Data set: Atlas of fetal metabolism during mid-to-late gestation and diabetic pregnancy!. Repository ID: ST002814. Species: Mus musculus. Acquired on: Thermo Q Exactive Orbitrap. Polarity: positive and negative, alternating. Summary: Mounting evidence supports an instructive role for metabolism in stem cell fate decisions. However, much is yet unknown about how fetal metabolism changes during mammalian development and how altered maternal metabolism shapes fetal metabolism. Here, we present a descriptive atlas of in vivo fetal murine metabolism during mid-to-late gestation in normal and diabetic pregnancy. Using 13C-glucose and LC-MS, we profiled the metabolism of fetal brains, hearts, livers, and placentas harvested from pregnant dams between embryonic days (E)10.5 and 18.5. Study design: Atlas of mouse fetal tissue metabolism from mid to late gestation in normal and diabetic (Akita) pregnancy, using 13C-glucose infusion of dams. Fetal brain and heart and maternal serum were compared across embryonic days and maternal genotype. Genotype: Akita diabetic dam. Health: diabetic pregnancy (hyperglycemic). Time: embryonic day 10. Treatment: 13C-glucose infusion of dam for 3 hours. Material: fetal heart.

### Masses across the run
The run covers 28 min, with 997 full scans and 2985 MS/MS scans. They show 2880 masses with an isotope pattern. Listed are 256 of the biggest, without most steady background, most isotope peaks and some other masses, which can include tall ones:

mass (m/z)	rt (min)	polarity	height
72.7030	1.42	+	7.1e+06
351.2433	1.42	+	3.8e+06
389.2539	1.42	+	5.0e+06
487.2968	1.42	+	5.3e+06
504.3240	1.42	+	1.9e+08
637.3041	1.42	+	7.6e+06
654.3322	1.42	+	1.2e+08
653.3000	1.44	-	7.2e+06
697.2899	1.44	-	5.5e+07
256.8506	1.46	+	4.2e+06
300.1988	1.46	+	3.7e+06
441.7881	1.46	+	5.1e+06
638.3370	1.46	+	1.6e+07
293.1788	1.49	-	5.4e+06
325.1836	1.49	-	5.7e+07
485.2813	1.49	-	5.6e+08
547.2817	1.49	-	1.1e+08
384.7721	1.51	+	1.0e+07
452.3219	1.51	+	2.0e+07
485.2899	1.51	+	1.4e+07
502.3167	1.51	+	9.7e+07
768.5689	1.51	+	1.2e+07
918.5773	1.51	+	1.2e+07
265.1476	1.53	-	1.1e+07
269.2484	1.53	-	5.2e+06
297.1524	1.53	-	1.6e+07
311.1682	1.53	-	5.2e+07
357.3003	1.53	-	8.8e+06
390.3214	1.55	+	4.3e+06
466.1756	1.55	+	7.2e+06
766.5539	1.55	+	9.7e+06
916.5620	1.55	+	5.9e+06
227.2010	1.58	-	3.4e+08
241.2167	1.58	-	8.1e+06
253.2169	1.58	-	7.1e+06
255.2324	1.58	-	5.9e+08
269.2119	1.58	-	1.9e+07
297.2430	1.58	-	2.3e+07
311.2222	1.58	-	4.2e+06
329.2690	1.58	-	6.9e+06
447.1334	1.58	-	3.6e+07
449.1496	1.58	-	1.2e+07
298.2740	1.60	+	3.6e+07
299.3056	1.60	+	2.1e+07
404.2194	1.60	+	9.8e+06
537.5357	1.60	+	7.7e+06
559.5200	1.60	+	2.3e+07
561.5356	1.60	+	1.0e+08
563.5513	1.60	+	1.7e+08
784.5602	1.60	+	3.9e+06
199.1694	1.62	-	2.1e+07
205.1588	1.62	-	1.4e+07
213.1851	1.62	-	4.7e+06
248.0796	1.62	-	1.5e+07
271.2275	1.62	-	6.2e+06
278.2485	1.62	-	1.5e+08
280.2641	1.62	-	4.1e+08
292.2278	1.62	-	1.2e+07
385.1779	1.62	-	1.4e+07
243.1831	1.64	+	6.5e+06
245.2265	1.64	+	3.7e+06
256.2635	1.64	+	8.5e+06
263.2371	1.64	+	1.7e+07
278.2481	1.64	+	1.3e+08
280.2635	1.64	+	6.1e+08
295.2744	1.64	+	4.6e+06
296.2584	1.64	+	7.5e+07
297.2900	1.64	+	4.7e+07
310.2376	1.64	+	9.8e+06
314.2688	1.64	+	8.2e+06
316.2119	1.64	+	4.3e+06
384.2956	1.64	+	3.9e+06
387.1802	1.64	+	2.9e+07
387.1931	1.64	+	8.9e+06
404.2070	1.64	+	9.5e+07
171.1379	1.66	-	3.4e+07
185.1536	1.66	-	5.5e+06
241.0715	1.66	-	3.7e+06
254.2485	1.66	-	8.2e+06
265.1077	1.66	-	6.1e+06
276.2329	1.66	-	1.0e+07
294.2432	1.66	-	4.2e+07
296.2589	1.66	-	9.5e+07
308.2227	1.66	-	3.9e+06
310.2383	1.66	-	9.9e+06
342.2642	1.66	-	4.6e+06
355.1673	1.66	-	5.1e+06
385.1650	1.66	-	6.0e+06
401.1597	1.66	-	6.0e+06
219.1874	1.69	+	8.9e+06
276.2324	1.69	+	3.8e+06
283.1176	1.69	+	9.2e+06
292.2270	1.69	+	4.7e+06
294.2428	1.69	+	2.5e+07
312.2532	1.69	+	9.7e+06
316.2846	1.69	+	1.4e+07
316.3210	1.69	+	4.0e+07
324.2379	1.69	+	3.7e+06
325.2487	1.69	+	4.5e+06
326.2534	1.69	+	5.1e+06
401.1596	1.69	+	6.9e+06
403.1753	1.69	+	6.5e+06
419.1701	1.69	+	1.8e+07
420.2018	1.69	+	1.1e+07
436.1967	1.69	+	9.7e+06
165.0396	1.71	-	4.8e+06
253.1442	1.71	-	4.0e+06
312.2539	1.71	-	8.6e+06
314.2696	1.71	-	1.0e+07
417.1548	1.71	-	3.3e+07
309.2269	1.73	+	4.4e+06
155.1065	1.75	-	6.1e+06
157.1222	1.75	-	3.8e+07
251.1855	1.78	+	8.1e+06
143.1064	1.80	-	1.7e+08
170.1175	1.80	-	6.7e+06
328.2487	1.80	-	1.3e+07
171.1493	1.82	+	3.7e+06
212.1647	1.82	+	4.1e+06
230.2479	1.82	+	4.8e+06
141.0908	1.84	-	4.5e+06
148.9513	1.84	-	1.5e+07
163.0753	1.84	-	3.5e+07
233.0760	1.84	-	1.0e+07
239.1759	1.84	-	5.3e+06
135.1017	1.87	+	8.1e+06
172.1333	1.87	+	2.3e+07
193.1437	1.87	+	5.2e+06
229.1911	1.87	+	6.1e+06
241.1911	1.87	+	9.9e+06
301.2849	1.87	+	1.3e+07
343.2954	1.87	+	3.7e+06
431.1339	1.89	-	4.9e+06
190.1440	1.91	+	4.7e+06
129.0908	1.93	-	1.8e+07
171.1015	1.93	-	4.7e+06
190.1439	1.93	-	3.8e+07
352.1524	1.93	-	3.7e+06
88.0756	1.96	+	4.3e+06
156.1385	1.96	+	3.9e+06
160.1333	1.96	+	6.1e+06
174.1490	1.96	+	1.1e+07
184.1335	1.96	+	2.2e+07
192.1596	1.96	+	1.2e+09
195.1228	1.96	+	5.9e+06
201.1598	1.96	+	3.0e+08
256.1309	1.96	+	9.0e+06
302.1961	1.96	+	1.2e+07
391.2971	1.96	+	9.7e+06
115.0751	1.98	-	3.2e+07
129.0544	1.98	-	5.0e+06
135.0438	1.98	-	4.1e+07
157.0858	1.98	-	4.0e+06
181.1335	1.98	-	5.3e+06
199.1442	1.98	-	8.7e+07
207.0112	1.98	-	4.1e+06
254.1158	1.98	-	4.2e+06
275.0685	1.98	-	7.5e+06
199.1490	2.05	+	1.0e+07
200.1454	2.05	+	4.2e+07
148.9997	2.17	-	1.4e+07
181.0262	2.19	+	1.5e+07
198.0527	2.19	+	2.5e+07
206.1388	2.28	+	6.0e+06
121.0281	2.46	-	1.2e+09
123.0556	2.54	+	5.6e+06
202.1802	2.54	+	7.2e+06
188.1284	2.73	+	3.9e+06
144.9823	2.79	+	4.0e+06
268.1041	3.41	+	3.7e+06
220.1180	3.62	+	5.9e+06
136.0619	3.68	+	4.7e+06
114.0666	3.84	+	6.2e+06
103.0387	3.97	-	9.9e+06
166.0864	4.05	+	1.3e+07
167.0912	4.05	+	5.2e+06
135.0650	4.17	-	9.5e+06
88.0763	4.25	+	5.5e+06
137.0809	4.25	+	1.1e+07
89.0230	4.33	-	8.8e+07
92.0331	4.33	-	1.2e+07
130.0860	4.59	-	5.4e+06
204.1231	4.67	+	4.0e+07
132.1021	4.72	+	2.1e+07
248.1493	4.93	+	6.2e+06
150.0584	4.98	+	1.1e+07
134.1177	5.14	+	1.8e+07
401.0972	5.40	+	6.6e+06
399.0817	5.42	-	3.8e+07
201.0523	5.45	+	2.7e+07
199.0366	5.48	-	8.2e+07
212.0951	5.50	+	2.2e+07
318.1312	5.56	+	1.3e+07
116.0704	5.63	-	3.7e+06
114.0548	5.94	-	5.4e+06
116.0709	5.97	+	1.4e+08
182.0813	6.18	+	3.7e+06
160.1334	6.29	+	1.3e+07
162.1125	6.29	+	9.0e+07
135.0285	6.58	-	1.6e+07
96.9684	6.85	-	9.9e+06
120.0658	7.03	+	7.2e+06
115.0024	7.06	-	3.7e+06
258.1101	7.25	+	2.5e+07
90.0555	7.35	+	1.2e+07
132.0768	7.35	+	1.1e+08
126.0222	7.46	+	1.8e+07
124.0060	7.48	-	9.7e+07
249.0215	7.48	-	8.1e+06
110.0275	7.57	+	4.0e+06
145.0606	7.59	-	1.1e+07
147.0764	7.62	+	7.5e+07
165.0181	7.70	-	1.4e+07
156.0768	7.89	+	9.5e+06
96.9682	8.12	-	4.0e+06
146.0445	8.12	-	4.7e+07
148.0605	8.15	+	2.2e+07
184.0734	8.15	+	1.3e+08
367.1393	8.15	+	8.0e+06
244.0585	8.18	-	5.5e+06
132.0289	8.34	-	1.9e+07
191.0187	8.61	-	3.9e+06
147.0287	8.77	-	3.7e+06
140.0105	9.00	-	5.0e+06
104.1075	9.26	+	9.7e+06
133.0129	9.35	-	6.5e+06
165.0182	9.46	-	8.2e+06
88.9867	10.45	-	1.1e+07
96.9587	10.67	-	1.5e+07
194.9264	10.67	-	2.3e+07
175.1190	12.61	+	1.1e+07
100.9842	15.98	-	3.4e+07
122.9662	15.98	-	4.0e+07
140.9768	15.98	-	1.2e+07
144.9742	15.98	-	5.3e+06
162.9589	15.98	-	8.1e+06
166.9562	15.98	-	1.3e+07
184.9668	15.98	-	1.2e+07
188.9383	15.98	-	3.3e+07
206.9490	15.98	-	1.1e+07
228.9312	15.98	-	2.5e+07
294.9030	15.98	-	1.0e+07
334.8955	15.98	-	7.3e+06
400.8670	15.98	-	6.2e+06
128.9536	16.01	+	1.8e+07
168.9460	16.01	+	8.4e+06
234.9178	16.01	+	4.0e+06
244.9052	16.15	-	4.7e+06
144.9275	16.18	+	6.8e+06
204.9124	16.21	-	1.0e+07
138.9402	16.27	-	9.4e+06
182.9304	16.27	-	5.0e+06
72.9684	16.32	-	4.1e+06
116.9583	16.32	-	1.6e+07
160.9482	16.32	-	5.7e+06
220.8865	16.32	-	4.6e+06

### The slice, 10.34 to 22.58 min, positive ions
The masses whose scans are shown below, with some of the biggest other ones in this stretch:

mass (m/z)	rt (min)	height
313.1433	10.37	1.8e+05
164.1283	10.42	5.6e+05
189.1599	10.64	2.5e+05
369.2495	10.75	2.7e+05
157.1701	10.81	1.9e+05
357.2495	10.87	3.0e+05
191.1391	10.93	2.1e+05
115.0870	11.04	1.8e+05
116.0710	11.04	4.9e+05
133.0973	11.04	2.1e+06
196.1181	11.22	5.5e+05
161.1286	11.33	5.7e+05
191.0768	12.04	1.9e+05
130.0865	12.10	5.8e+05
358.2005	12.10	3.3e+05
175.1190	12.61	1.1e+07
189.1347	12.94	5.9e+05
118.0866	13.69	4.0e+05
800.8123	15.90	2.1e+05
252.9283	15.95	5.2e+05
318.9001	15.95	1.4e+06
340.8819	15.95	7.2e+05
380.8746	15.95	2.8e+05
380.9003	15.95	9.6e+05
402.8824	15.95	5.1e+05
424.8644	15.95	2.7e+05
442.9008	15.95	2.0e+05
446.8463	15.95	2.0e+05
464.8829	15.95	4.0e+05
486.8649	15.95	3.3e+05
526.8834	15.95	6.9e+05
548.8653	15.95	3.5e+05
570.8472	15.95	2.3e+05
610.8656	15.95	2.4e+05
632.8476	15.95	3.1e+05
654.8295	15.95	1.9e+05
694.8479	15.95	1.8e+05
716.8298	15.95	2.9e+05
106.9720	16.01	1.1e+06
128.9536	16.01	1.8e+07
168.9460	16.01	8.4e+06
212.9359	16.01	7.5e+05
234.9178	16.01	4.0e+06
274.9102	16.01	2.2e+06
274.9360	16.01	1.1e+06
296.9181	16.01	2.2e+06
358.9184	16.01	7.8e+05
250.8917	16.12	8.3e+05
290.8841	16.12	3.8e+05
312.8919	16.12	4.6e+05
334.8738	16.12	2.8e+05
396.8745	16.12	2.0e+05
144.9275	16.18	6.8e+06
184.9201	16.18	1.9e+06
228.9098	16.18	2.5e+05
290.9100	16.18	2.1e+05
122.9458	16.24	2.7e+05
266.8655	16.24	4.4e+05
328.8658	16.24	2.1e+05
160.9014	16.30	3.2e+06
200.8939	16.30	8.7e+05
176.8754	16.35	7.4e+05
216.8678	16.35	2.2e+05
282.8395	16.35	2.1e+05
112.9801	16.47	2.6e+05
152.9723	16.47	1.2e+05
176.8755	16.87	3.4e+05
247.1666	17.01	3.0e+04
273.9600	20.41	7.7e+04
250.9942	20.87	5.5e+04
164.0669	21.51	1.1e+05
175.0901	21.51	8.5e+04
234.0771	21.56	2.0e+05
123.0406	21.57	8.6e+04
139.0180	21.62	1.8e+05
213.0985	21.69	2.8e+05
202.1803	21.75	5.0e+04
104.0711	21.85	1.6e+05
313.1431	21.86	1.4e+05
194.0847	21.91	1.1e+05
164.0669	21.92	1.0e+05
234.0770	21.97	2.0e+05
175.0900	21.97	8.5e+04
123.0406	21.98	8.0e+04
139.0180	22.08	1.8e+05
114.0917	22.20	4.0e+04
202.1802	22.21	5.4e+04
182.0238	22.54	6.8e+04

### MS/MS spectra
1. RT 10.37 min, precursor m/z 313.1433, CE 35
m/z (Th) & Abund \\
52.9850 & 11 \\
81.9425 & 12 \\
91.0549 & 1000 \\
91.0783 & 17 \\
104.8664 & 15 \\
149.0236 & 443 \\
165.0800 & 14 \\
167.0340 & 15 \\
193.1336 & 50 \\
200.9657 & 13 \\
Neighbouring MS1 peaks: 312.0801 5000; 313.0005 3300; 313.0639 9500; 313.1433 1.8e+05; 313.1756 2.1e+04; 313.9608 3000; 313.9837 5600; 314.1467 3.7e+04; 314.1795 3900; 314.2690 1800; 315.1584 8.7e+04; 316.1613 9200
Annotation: Composition C19H21O4+; not identified further. Confidence 1.00. Class: Benzene and substituted derivatives.
Peaks: 91.0549 C7H7+; 149.0236 C8H5O3+

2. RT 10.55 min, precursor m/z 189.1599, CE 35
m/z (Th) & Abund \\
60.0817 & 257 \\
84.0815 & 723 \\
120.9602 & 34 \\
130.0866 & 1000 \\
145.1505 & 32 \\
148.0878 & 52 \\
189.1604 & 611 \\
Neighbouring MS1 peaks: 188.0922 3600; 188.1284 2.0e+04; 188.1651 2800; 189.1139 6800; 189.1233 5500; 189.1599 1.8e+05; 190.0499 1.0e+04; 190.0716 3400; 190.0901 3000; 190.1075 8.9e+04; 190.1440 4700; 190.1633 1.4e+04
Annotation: Composition C9H21N2O2+; not identified further. Confidence 1.00. Class: Carboxylic acids and derivatives.
Peaks: 60.0817 C3H10N+; 84.0815 C5H10N+; 130.0866 C6H12NO2+ (loss of C3H9N); 189.1604 precursor

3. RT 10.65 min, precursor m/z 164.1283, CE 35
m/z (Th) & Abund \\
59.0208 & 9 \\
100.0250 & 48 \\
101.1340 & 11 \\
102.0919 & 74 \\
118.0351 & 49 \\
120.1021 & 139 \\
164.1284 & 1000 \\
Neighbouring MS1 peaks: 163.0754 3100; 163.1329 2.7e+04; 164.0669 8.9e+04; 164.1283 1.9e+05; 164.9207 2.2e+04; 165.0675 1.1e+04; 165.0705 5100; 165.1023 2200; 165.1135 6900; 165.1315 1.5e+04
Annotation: Tentatively tris(2-hydroxyethyl)-methylazanium, C[N+](CCO)(CCO)CCO or a related isomer (C7H18NO3, [M]+). Confidence 0.52.
Peaks: 102.0919 C5H12NO+ (loss of C2H6O2); 120.1021 C5H14NO2+ (loss of C2H4O); 164.1284 precursor
Candidates for C7H18NO3 [M]+, with the chance of each: tris(2-hydroxyethyl)-methylazanium, C[N+](CCO)(CCO)CCO: 0.42; not listed: 0.58

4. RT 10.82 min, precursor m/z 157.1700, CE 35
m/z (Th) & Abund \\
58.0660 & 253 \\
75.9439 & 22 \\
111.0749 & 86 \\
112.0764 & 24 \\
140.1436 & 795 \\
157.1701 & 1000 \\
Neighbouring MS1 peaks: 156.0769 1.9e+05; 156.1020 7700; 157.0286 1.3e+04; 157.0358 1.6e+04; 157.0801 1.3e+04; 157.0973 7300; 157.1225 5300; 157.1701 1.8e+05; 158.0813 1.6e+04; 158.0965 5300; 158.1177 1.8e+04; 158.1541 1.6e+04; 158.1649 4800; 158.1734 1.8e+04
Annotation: Composition C9H21N2+; not identified further. Confidence 0.98.
Peaks: 58.0660 C3H8N+ (loss of C6H13N); 140.1436 C9H18N+ (loss of NH3); 157.1701 precursor

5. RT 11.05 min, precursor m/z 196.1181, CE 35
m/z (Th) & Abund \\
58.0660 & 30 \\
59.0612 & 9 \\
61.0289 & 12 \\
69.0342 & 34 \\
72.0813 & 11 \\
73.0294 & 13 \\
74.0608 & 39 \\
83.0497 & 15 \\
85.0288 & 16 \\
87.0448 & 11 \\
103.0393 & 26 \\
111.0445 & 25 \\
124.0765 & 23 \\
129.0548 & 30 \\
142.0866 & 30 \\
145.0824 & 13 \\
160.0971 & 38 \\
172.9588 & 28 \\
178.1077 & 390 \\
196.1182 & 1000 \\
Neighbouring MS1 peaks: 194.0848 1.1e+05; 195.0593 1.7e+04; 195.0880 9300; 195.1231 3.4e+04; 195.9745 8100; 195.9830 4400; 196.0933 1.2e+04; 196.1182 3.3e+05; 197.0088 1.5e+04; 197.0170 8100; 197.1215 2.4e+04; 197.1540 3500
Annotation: meglumine, C7H17NO5, [M+H]+, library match (level 2). SMILES CNCC(O)C(O)C(O)C(O)CO.
Peaks: 58.0660 C3H8N+; 69.0342 C4H5O+; 74.0608 C3H8NO+; 83.0497 C5H7O+; 85.0288 C4H5O2+; 87.0448 C4H7O2+; 103.0393 C4H7O3+; 111.0445 C6H7O2+; 124.0765 C7H10NO+; 129.0548 C6H9O3+; 142.0866 C7H12NO2+ (loss of 3 H2O); 160.0971 C7H14NO3+ (loss of 2 H2O); 178.1077 C7H16NO4+ (loss of H2O); 196.1182 precursor

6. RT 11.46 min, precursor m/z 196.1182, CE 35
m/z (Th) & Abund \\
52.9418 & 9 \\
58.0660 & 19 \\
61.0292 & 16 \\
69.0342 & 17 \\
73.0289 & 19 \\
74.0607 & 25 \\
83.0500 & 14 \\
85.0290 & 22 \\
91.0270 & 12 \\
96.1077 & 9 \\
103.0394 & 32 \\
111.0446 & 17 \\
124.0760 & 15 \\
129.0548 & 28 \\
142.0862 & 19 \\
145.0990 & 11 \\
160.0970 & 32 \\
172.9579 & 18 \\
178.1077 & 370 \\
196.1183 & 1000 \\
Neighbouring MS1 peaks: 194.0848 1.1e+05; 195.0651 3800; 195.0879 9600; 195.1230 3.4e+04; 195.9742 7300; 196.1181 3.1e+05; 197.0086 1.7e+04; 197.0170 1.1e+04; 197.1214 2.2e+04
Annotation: Level 2: meglumine | C7H17NO5 | [M+H]+ | CNCC(O)C(O)C(O)C(O)CO A positional isomer or stereoisomer could give the same spectrum.
Peaks: 58.0660 C3H8N+; 61.0292 C2H5O2+; 69.0342 C4H5O+; 73.0289 C3H5O2+; 74.0607 C3H8NO+; 83.0500 C5H7O+; 85.0290 C4H5O2+; 103.0394 C4H7O3+; 111.0446 C6H7O2+; 124.0760 C7H10NO+; 129.0548 C6H9O3+; 142.0862 C7H12NO2+ (loss of 3 H2O); 160.0970 C7H14NO3+ (loss of 2 H2O); 178.1077 C7H16NO4+ (loss of H2O); 196.1183 precursor

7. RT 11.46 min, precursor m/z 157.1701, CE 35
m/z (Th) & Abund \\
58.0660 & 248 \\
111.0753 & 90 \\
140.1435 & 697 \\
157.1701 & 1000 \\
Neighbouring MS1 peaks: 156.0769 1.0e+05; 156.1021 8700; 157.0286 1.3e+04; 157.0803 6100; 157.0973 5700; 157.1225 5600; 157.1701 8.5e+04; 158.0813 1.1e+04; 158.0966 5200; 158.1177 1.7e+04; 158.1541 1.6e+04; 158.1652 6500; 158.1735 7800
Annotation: Composition C9H21N2+; not identified further. Confidence 0.98.
Peaks: 58.0660 C3H8N+ (loss of C6H13N); 140.1435 C9H18N+ (loss of NH3); 157.1701 precursor

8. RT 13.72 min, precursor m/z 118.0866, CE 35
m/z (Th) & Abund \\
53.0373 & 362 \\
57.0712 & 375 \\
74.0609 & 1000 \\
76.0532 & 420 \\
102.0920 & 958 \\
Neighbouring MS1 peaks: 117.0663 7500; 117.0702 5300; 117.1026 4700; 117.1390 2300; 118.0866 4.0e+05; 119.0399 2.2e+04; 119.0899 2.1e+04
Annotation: Composition C5H12NO2+; not identified further.

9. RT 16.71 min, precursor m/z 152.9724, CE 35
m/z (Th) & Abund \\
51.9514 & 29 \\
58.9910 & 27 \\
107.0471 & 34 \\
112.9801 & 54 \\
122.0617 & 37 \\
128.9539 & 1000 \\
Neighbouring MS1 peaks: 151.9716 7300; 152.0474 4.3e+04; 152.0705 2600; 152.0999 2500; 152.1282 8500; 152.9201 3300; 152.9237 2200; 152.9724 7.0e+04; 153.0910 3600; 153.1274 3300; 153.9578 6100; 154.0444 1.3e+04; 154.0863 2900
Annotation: Reads as inorganic or metal-containing ion. Confidence 0.65.

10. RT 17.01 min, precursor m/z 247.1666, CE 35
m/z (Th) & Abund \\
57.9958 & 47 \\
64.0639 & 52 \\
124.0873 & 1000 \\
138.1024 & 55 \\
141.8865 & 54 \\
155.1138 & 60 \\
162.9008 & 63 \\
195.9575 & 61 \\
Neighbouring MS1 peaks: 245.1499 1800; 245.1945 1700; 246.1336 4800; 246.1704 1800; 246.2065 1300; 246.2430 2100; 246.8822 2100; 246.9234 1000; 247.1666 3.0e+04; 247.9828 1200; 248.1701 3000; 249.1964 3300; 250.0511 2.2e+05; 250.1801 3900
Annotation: The ion at 124.0873 would be the monomer if this is a proton-bound dimer. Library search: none. Formula candidates: C12H19N6+, score 0.25. Fragments with one fitting formula: 138.1024 C7H12N3+, 124.0873 C6H10N3+.

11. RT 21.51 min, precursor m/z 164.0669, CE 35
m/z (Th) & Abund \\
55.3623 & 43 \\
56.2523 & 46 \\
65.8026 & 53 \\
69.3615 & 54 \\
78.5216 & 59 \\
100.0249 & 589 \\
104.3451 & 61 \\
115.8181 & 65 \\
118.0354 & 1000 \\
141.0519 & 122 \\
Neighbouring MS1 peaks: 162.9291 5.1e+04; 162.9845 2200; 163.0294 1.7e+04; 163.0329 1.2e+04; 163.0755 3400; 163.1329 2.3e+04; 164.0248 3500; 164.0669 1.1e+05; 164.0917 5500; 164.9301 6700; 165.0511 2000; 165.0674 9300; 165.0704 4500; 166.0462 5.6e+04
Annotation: Reads as magnesium adduct ion (MgC6H10N3O+). Confidence 0.87.

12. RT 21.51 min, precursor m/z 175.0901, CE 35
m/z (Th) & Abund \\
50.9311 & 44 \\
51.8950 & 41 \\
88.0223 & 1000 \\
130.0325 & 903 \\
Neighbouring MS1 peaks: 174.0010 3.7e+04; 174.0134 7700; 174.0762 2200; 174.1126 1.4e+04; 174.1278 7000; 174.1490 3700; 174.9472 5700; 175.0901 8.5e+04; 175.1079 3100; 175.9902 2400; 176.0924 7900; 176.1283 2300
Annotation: Ion formula probably C7H15N2OS+. Confidence 0.50.
Peaks: 88.0223 C3H6NS+ (loss of C4H9NO); 130.0325 C5H8NOS+ (loss of C2H7N)

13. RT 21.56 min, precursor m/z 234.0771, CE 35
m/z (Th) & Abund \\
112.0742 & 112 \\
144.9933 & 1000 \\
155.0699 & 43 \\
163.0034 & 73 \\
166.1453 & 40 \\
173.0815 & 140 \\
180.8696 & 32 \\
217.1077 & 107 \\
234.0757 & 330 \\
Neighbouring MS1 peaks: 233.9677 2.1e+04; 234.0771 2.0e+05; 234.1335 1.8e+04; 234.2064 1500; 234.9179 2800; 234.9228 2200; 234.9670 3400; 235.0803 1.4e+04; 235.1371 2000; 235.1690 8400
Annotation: [M+Na]+ of C7H17NO4S; best candidate, uncertain: C[N+](C)(CCO)CCCS(=O)(=O)[O-]. Confidence 0.59. Class: Organic sulfonic acids and derivatives.
Peaks: 112.0742 C4H11NNaO+; 144.9933 C3H6NaO3S+ (loss of C4H11NO); 163.0034 C3H8NaO4S+ (loss of C4H9N); 234.0757 precursor
Candidates for C7H17NO4S [M+Na]+, with the chance of each: C[N+](C)(CCO)CCCS(=O)(=O)[O-]: 0.59; not listed: 0.41

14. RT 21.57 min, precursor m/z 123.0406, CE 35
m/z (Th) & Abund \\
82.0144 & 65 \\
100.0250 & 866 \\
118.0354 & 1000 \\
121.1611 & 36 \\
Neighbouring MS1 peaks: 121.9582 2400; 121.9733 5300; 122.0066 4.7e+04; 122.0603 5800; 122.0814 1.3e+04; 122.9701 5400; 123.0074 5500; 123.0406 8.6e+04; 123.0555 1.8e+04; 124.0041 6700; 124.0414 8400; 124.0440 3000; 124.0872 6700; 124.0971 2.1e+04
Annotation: Reads as magnesium adduct ion (MgC4H7N2O+). Confidence 0.90.

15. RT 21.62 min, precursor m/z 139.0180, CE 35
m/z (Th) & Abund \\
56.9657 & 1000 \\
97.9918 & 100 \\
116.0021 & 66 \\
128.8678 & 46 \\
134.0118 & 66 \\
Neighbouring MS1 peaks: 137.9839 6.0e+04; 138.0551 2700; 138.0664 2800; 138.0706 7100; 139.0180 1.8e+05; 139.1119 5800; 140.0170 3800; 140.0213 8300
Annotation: Reads as calcium adduct ion (CaC4H7N2O+). This scan alone may not settle the call. Confidence 0.90.

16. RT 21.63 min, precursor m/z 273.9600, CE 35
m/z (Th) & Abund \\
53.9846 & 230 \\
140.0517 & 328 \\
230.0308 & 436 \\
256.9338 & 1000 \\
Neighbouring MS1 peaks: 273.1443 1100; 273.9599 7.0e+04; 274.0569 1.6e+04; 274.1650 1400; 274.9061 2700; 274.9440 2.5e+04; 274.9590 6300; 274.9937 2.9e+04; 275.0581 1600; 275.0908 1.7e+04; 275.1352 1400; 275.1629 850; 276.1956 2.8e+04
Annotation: Ion formula probably C5H6ClN5NaOS2+. This scan alone may not settle the call. Confidence 0.70.
Peaks: 256.9338 C5H3ClN4NaOS2+ (loss of NH3)

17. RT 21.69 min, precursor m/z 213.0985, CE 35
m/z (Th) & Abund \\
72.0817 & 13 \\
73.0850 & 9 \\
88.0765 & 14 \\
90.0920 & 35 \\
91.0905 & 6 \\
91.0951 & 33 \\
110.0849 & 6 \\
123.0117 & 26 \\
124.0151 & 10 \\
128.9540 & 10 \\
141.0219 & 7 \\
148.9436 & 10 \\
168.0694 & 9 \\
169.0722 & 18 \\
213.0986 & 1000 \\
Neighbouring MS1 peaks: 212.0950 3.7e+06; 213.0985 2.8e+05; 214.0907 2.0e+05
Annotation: Composition C7H18NO4S+; not identified further. What was isolated is the M+1 isotope of that ion. Confidence 0.98.

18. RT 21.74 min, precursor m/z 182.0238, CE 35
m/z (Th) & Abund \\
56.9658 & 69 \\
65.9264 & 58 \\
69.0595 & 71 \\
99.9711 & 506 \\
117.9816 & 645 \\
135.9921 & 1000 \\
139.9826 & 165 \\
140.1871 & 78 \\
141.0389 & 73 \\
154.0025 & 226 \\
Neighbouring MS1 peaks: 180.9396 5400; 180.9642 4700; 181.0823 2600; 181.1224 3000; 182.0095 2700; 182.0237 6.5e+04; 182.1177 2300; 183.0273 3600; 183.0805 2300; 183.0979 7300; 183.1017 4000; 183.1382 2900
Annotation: Reads as inorganic or metal-containing ion. Confidence 0.80.

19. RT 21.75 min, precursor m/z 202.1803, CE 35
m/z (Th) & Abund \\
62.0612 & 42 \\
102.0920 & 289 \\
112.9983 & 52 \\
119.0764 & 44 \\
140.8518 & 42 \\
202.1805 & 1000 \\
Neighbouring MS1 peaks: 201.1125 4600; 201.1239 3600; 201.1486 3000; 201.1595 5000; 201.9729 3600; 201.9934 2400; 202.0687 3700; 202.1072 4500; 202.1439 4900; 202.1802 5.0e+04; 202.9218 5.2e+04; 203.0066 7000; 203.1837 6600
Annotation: [M+H]+ of C11H23NO2, probably 4-Hydroxy-1-(2-hydroxyethyl)-2,2,6,6-tetramethylpiperidine, CC1(C)CC(O)CC(C)(C)N1CCO. Confidence 0.77. The spectrum may be mixed.
Peaks: 62.0612 C2H8NO+; 102.0920 C5H12NO+; 202.1805 precursor
Candidates for C11H23NO2 [M+H]+, with the chance of each: 4-Hydroxy-1-(2-hydroxyethyl)-2,2,6,6-tetramethylpiperidine, CC1(C)CC(O)CC(C)(C)N1CCO: 0.77; not listed: 0.23

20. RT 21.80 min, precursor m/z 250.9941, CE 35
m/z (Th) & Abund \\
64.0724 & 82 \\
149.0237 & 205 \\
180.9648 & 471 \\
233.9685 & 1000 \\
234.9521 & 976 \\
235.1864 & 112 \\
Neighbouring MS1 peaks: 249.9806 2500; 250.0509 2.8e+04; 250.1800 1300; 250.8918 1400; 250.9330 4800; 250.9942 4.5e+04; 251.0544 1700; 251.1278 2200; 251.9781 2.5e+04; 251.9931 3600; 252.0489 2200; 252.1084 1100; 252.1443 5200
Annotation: Reads as inorganic or metal-containing ion. Confidence 0.80.

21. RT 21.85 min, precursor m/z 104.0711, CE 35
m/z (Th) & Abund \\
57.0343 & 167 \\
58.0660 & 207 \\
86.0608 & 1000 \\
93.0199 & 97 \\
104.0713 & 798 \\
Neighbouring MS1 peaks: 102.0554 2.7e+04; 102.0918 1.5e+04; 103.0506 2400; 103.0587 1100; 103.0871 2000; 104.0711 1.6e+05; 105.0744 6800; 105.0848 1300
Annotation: [M+H]+ of C4H9NO2; best candidate, uncertain: 3-aminoisobutanoic acid, CC(CN)C(=O)O. Confidence 0.62.
Peaks: 57.0343 C3H5O+ (loss of CH5NO); 58.0660 C3H8N+ (loss of CH2O2); 86.0608 C4H8NO+ (loss of H2O); 104.0713 precursor
Candidates for C4H9NO2 [M+H]+, with the chance of each: 3-aminoisobutanoic acid, CC(CN)C(=O)O: 0.62; not listed: 0.38

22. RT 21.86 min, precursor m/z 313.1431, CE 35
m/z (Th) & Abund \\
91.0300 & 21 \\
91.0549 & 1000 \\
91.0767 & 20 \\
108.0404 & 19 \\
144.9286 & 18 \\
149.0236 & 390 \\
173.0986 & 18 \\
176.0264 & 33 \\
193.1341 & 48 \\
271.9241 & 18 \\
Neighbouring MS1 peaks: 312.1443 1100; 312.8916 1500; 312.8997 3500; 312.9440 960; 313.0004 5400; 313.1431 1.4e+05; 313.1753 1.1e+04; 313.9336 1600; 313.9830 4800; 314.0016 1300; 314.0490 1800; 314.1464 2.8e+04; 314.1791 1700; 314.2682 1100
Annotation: [M+H]+ of C19H20O4; probably Benzyl butyl phthalate, CCCCOC(=O)c1ccccc1C(=O)OCc1ccccc1 or a near isomer. Confidence 0.86.
Peaks: 91.0549 C7H7+; 149.0236 C8H5O3+

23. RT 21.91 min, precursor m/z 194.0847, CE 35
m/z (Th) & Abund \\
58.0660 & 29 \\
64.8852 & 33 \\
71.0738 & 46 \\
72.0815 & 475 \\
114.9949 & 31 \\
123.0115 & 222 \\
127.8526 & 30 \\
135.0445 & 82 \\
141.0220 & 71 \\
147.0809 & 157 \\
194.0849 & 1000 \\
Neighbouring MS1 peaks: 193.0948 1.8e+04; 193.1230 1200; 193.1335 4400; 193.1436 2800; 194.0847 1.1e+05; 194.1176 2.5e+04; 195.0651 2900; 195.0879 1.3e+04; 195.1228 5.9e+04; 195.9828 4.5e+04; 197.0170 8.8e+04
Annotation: Ion formula probably C7H16NO3S+. Confidence 0.77.
Peaks: 58.0660 C3H8N+; 72.0815 C4H10N+; 123.0115 C3H7O3S+ (loss of C4H9N); 194.0849 precursor

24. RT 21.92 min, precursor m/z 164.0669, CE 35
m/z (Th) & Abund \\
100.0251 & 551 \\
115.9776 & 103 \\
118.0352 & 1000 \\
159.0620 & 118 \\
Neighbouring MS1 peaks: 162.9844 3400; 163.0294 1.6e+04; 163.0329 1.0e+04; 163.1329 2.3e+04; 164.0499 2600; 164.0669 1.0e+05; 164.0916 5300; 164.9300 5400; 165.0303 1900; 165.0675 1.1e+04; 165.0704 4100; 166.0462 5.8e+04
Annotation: Reads as magnesium adduct ion (MgC6H10N3O+). This scan alone may not settle the call. Confidence 0.86.

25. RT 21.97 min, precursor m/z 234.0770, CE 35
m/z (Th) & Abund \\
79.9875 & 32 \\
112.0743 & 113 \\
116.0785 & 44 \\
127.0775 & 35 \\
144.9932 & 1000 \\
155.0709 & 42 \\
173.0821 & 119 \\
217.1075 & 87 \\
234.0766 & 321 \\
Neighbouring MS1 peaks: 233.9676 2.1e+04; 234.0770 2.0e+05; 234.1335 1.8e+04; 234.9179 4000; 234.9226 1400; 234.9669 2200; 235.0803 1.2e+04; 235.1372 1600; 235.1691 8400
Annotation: [M+Na]+ of C7H17NO4S; best candidate, uncertain: C[N+](C)(CCO)CCCS(=O)(=O)[O-]. Confidence 0.59.
Peaks: 112.0743 C4H11NNaO+; 144.9932 C3H6NaO3S+ (loss of C4H11NO); 234.0766 precursor
Candidates for C7H17NO4S [M+Na]+, with the chance of each: C[N+](C)(CCO)CCCS(=O)(=O)[O-]: 0.59; not listed: 0.41

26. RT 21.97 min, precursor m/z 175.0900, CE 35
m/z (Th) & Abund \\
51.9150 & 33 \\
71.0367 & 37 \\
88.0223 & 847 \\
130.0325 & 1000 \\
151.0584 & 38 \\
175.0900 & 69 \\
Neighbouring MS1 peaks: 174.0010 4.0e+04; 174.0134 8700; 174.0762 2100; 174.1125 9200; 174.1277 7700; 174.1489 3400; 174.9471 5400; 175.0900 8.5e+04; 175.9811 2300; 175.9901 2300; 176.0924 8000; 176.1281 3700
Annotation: C7H15N2OS+; most likely C7H14N2OS as [M+H]+. No structure assigned. Confidence 0.76.
Peaks: 88.0223 C3H6NS+ (loss of C4H9NO); 130.0325 C5H8NOS+ (loss of C2H7N); 175.0900 precursor
Candidates for C7H14N2OS [M+H]+, with the chance of each: N,N-dimethylmorpholine-4-carbothioamide, CN(C)C(=S)N1CCOCC1: 0.11; not listed: 0.89

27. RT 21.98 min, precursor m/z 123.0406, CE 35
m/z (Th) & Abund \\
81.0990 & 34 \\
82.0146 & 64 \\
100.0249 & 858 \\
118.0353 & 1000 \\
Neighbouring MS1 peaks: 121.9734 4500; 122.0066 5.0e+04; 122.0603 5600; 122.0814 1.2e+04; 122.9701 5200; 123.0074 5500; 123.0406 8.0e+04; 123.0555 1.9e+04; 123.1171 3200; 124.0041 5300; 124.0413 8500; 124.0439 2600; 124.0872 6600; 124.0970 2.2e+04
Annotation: Reads as magnesium adduct ion (MgC4H7N2O+). Confidence 0.90.

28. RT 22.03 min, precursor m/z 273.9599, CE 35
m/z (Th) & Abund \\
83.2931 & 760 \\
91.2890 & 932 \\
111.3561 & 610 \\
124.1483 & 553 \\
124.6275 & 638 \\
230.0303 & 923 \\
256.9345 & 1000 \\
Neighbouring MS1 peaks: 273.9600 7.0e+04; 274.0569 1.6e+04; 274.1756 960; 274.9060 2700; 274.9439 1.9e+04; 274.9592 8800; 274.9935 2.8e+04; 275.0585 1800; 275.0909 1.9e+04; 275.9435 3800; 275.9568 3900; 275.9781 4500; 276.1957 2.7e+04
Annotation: Reads as inorganic or metal-containing ion. This scan alone may not settle the call. Confidence 0.78.

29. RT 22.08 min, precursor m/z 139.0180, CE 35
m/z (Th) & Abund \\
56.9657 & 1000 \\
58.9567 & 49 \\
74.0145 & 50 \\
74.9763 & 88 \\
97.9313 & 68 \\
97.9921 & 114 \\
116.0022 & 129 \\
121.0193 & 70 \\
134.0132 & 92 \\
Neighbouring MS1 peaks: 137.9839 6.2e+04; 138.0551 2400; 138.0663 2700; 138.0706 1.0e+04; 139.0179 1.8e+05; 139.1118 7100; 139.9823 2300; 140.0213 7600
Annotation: Reads as calcium adduct ion (CaC4H7N2O+). This scan alone may not settle the call. Confidence 0.90.

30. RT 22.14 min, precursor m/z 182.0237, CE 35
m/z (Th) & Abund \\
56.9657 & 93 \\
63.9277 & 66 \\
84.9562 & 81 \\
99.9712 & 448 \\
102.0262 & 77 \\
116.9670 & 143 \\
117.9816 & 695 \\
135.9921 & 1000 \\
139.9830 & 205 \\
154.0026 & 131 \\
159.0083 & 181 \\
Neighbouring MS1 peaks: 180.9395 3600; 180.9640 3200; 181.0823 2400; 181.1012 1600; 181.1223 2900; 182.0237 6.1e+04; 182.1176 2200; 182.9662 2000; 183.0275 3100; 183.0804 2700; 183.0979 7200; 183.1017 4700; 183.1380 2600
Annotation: Reads as inorganic or metal-containing ion. Confidence 0.80.

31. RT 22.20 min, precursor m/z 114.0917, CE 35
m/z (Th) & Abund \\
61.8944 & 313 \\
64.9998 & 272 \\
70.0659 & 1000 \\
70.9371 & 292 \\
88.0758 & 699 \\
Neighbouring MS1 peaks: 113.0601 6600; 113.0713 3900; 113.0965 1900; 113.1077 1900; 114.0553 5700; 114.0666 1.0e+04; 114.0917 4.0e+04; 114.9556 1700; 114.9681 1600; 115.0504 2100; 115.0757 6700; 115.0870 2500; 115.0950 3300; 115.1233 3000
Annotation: C6H12NO+; most likely C6H11NO as [M+H]+. No structure assigned. Confidence 0.77.
Peaks: 70.0659 C4H8N+ (loss of C2H4O); 88.0758 C4H10NO+ (loss of C2H2)

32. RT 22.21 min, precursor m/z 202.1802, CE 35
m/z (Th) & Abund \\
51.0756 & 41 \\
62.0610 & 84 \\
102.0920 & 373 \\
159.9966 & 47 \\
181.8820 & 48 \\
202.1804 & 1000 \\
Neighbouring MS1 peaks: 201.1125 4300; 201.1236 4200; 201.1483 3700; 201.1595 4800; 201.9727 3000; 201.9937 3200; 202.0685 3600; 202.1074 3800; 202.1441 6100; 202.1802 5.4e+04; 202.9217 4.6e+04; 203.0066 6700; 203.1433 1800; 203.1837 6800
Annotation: [M+H]+ of C11H23NO2, probably 4-Hydroxy-1-(2-hydroxyethyl)-2,2,6,6-tetramethylpiperidine, CC1(C)CC(O)CC(C)(C)N1CCO. Confidence 0.77. The spectrum may be mixed.
Peaks: 62.0610 C2H8NO+; 102.0920 C5H12NO+; 202.1804 precursor
Candidates for C11H23NO2 [M+H]+, with the chance of each: 4-Hydroxy-1-(2-hydroxyethyl)-2,2,6,6-tetramethylpiperidine, CC1(C)CC(O)CC(C)(C)N1CCO: 0.77; not listed: 0.23

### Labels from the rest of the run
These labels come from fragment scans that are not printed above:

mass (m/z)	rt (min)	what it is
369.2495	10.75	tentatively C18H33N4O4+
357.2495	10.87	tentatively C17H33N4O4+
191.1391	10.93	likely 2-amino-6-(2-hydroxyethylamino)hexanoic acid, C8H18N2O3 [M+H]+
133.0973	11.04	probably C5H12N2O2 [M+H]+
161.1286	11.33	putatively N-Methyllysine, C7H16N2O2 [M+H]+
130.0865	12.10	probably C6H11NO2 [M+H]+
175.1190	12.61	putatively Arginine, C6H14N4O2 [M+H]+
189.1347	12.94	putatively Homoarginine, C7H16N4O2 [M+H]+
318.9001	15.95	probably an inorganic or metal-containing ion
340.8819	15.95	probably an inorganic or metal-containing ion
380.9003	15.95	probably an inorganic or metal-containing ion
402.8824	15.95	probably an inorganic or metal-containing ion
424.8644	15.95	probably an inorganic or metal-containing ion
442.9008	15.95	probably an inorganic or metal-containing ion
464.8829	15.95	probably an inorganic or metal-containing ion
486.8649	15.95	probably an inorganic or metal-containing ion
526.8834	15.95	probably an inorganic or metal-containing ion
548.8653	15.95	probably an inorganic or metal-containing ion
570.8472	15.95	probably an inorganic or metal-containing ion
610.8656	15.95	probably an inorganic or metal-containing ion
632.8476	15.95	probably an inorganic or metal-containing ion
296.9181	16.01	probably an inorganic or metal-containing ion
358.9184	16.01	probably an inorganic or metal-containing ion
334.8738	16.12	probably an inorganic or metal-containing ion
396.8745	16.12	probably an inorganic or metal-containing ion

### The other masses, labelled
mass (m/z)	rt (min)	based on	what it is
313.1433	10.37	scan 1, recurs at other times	C19H21O4+ (perhaps background, or a peak's tail)
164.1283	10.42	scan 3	tentatively tris(2-hydroxyethyl)-methylazanium or an isomer, C7H18NO3 [M]+, usually a lab contaminant
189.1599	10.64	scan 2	C9H21N2O2+
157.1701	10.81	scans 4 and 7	C9H21N2+
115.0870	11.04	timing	probably [M+H-H2O]+ of the molecule that gives 133.0973 (C5H12N2O2)
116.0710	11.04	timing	probably [M+H-NH3]+ of the molecule that gives 133.0973 (C5H12N2O2)
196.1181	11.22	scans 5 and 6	putatively meglumine, C7H17NO5 [M+H]+
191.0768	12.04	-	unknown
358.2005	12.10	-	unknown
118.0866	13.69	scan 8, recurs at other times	probably C5H12NO2+ (perhaps background, or a peak's tail)
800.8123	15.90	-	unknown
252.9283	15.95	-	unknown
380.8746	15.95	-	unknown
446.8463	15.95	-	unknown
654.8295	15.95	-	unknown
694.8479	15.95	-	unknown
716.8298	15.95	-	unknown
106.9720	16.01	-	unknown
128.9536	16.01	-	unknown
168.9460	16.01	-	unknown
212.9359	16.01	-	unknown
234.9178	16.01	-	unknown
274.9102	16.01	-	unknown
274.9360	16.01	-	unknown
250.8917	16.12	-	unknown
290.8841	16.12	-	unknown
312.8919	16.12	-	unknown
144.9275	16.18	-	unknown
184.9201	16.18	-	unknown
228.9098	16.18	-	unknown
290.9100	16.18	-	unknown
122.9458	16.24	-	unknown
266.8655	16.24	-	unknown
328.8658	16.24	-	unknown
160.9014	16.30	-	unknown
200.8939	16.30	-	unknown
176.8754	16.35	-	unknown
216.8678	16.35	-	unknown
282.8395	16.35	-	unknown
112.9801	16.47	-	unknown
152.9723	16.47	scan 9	probably an inorganic or metal-containing ion
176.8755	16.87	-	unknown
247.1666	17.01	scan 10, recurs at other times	unknown (perhaps background, or a peak's tail)
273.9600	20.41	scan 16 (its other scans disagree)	tentatively C5H6ClN5NaOS2+
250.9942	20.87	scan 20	probably an inorganic or metal-containing ion
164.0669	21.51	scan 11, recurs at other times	probably a magnesium adduct ion (perhaps background, or a peak's tail)
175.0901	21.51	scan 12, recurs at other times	tentatively C7H15N2OS+ (perhaps background, or a peak's tail)
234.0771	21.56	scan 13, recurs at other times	tentatively C[N+](C)(CCO)CCCS(=O)(=O)[O-], C7H17NO4S [M+Na]+, usually a lab contaminant (perhaps background, or a peak's tail)
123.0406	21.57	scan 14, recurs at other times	probably a magnesium adduct ion (perhaps background, or a peak's tail)
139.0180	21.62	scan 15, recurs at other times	probably a calcium adduct ion (perhaps background, or a peak's tail)
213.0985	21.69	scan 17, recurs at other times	perhaps an isotope peak of C7H18NO4S+ (perhaps background, or a peak's tail)
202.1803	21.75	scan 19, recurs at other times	likely 4-Hydroxy-1-(2-hydroxyethyl)-2,2,6,6-tetramethylpiperidine, C11H23NO2 [M+H]+ (the spectrum may be mixed), usually a lab contaminant (perhaps background, or a peak's tail)
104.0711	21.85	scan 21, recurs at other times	tentatively 3-aminoisobutanoic acid, C4H9NO2 [M+H]+ (perhaps background, or a peak's tail)
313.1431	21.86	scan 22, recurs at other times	likely Benzyl butyl phthalate or an isomer, C19H20O4 [M+H]+, usually a lab contaminant (perhaps background, or a peak's tail)
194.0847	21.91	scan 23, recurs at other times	tentatively C7H16NO3S+ (perhaps background, or a peak's tail)
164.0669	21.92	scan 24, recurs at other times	probably a magnesium adduct ion (perhaps background, or a peak's tail)
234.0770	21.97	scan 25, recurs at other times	tentatively C[N+](C)(CCO)CCCS(=O)(=O)[O-], C7H17NO4S [M+Na]+, usually a lab contaminant (perhaps background, or a peak's tail)
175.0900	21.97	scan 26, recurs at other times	probably C7H14N2OS [M+H]+ (perhaps background, or a peak's tail)
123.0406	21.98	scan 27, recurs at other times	probably a magnesium adduct ion (perhaps background, or a peak's tail)
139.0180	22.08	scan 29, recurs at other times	probably a calcium adduct ion (perhaps background, or a peak's tail)
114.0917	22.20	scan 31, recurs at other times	probably C6H11NO [M+H]+ (perhaps background, or a peak's tail)
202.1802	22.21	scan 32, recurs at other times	likely 4-Hydroxy-1-(2-hydroxyethyl)-2,2,6,6-tetramethylpiperidine, C11H23NO2 [M+H]+ (the spectrum may be mixed), usually a lab contaminant (perhaps background, or a peak's tail)
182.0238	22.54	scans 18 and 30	probably an inorganic or metal-containing ion

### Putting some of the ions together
- At 11.04 min, 3 masses probably come from one molecule, C5H12N2O2: 133.0973 [M+H]+, 115.0870 [M+H-H2O]+ and 116.0710 [M+H-NH3]+.